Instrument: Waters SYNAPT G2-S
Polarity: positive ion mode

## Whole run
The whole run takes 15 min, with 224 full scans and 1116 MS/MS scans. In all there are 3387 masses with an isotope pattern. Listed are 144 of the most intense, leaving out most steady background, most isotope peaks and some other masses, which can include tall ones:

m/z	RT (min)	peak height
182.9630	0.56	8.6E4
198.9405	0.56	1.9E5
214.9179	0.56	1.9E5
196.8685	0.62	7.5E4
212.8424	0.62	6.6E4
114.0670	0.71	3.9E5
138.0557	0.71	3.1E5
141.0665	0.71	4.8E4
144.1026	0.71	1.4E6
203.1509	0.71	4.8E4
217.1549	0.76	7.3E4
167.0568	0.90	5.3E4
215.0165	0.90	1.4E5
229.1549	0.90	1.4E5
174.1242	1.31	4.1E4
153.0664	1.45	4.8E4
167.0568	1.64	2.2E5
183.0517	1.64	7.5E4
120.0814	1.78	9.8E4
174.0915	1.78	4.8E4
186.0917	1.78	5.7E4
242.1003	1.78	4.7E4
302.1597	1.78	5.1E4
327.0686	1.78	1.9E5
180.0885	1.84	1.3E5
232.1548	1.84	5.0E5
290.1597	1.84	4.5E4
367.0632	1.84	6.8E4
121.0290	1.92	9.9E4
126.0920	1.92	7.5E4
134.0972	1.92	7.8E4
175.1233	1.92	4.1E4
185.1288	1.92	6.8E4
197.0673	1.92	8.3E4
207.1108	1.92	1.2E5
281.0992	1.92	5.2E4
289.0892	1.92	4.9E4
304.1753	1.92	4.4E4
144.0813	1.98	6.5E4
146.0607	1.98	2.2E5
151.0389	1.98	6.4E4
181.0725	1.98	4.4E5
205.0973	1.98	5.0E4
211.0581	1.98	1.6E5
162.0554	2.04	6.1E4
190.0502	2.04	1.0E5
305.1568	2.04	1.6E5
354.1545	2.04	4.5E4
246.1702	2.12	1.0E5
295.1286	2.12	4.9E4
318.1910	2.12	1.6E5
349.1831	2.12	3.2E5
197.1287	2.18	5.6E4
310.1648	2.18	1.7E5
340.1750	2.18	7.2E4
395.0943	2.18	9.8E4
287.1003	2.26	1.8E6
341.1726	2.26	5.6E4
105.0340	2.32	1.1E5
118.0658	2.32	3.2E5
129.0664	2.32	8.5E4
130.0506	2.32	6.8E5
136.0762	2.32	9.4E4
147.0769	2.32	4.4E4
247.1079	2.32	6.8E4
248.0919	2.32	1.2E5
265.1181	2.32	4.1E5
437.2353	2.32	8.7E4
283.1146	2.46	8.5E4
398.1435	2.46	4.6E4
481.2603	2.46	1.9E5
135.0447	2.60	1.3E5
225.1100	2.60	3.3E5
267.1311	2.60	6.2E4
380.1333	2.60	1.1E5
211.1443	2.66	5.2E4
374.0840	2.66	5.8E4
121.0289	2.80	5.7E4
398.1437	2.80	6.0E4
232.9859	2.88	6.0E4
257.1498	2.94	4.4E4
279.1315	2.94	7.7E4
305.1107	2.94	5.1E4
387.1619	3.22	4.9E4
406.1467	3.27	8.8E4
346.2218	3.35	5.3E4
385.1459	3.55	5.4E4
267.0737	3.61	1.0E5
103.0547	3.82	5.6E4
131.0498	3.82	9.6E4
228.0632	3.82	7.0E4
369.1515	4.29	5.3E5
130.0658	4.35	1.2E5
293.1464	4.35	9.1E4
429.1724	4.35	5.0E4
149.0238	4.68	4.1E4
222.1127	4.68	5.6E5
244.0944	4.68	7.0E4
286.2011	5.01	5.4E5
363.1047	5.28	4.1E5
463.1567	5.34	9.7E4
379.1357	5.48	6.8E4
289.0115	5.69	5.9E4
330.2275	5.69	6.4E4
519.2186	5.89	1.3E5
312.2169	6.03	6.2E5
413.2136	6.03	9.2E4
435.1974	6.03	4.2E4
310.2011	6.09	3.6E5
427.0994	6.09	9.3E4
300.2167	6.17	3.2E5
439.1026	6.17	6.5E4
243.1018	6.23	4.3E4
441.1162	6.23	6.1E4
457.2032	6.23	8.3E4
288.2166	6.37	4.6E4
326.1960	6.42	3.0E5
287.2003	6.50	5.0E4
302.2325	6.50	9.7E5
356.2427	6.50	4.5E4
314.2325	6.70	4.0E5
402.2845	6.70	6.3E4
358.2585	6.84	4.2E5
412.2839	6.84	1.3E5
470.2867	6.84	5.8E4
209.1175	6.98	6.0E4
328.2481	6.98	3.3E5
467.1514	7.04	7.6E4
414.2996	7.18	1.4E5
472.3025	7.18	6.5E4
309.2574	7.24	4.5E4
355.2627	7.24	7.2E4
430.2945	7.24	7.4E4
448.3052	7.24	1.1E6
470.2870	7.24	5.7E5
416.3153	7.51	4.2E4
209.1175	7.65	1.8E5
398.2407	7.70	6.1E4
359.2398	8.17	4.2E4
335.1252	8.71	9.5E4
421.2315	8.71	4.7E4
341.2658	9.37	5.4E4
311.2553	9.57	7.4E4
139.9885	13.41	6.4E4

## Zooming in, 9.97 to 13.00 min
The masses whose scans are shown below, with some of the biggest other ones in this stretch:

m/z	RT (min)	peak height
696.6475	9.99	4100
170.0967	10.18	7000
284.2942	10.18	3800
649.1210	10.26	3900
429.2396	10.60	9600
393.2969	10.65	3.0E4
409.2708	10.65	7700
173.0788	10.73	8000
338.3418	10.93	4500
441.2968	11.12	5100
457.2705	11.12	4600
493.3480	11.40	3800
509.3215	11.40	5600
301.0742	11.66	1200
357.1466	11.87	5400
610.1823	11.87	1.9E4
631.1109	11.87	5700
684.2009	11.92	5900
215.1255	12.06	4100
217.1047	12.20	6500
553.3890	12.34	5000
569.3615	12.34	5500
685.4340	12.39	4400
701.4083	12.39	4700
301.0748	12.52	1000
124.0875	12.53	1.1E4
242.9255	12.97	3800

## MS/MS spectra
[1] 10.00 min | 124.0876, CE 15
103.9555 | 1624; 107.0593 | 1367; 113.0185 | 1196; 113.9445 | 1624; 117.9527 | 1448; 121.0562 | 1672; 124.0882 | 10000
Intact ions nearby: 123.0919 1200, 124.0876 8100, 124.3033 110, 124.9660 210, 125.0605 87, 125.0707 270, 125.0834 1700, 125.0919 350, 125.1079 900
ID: Ion formula C6H10N3+; adduct and structure open. This scan alone may not settle the call.

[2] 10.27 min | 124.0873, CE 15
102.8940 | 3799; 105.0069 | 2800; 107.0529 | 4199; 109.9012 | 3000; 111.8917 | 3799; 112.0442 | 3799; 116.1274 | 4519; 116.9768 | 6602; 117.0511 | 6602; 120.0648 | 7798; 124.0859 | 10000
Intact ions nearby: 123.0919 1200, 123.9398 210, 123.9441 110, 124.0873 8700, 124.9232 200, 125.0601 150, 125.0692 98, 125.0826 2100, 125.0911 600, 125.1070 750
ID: Ion formula C6H10N3+; adduct and structure open. This scan alone may not settle the call. Much of the strong signal is not assigned to this ion.

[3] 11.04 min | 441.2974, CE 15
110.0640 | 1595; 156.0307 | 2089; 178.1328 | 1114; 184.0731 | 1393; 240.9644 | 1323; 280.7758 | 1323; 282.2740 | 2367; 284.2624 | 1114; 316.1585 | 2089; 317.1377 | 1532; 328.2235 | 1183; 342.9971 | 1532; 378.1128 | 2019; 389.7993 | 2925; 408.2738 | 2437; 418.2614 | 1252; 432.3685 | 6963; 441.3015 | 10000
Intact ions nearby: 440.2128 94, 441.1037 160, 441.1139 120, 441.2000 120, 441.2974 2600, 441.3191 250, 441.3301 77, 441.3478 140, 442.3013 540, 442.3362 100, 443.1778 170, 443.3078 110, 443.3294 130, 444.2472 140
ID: Ion formula C26H42NaO4+; adduct and structure open. Another ion of the same compound would help confirm this. Much of the strong signal is not assigned to this ion.

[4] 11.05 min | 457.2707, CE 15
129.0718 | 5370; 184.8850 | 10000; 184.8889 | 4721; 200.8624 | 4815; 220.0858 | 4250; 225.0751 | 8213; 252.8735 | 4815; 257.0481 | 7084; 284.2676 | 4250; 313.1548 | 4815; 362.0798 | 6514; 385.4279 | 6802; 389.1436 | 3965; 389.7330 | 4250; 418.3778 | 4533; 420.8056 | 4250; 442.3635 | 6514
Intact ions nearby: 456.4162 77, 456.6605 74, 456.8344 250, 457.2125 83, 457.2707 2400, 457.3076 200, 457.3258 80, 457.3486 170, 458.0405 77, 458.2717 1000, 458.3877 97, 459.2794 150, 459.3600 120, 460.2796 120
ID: Tentative composition C26H42KO4+. Another ion of the same compound would help confirm this. Much of the strong signal is not assigned to this ion.

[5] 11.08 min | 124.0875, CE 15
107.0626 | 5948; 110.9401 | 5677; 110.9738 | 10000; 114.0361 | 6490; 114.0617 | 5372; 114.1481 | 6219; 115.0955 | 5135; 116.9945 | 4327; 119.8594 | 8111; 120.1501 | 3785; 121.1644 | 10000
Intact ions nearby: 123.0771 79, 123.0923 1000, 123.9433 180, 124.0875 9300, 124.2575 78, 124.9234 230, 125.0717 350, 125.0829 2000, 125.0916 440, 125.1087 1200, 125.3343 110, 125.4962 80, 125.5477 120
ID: Ion formula C6H10N3+; adduct and structure open. This scan alone may not settle the call. Much of the strong signal is not assigned to this ion.

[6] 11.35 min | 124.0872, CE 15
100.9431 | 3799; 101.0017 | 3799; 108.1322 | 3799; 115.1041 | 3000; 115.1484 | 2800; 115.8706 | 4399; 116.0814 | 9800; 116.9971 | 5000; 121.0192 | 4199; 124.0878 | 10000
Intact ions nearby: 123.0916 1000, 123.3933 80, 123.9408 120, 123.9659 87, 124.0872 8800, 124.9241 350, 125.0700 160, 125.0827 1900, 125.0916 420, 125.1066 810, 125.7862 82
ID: Tentative composition C6H10N3+. This scan alone may not settle the call. Much of the strong signal is not assigned to this ion.

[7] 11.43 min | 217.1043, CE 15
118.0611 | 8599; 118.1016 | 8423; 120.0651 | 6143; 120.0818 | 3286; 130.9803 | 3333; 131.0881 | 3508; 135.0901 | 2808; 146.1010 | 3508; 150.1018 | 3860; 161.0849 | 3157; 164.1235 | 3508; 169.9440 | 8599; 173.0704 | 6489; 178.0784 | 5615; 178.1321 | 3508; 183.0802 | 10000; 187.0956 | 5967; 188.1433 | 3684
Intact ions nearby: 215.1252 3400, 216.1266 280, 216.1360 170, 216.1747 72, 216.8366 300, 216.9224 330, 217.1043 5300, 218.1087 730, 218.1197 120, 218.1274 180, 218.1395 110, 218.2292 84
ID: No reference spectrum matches. No confident formula.

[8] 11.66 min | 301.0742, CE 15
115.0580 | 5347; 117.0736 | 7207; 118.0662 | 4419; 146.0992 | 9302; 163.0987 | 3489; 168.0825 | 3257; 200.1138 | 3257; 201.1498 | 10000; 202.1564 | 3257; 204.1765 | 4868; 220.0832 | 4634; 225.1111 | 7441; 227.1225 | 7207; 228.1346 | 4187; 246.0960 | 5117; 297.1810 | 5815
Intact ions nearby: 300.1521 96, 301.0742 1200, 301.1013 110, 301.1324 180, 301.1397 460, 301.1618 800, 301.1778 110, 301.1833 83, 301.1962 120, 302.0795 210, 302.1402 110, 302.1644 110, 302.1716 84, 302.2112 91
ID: Ion formula C18H15NaOP+; adduct and structure open. Another ion of the same compound would help confirm this. Much of the strong signal is not assigned to this ion. The spectrum may be mixed.

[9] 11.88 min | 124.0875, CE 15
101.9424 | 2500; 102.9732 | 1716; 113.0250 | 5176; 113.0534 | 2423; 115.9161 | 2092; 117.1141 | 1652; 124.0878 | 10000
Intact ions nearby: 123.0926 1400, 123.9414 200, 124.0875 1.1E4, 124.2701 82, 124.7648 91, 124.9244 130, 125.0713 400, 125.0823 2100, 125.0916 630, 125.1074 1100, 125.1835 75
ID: Ion formula C6H10N3+; adduct and structure open. This scan alone may not settle the call. Much of the strong signal is not assigned to this ion.

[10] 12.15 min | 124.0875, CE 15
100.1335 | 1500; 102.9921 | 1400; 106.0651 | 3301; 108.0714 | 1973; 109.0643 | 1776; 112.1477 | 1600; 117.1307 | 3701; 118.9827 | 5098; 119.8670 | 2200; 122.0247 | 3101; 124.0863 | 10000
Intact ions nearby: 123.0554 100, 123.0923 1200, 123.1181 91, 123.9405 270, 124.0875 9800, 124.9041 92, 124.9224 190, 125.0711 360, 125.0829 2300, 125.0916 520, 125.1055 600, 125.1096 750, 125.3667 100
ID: Tentative composition C6H10N3+. This scan alone may not settle the call. Much of the strong signal is not assigned to this ion.

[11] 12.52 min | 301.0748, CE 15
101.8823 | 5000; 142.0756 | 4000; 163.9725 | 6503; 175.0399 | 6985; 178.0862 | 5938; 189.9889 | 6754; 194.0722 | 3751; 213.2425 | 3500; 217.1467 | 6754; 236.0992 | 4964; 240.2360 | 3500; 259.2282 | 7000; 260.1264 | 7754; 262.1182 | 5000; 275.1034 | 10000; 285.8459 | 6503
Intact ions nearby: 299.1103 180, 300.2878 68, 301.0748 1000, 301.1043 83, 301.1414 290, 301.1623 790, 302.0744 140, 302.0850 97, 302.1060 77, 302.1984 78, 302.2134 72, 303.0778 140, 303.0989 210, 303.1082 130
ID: Ion formula C18H15NaOP+; adduct and structure open. Another ion of the same compound would help confirm this. Much of the strong signal is not assigned to this ion. The spectrum may be mixed.

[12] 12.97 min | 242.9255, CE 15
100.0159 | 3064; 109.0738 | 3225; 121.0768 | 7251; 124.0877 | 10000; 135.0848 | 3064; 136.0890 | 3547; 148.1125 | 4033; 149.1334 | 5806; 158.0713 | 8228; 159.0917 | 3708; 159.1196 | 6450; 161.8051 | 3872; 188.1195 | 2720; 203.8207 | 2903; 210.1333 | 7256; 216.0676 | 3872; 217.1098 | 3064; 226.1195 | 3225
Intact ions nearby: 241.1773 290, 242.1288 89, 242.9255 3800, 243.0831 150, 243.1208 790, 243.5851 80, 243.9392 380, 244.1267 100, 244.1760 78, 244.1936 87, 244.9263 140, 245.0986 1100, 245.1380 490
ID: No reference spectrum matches. No confident formula.

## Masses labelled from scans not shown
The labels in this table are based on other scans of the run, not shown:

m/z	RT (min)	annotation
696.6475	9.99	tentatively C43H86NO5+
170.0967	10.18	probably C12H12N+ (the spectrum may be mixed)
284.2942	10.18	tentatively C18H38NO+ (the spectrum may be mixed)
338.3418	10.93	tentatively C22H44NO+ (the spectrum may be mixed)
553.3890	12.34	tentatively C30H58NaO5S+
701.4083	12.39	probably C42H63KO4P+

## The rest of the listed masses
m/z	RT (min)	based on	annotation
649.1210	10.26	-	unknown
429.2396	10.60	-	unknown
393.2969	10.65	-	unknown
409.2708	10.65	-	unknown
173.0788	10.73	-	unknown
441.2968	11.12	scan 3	probably C26H42NaO4+ (the spectrum may be mixed)
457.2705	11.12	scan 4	tentatively C26H42KO4+ (the spectrum may be mixed)
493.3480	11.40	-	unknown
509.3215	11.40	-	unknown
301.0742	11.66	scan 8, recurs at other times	probably C18H15NaOP+ (the spectrum may be mixed) (perhaps background, or a peak's tail)
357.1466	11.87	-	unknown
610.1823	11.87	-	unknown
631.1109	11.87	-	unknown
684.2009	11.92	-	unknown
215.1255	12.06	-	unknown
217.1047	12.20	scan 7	unknown
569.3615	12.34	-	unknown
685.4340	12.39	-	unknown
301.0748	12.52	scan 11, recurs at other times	probably C18H15NaOP+ (the spectrum may be mixed) (perhaps background, or a peak's tail)
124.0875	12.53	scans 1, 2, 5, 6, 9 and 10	probably C6H10N3+
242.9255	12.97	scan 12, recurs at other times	unknown (perhaps background, or a peak's tail)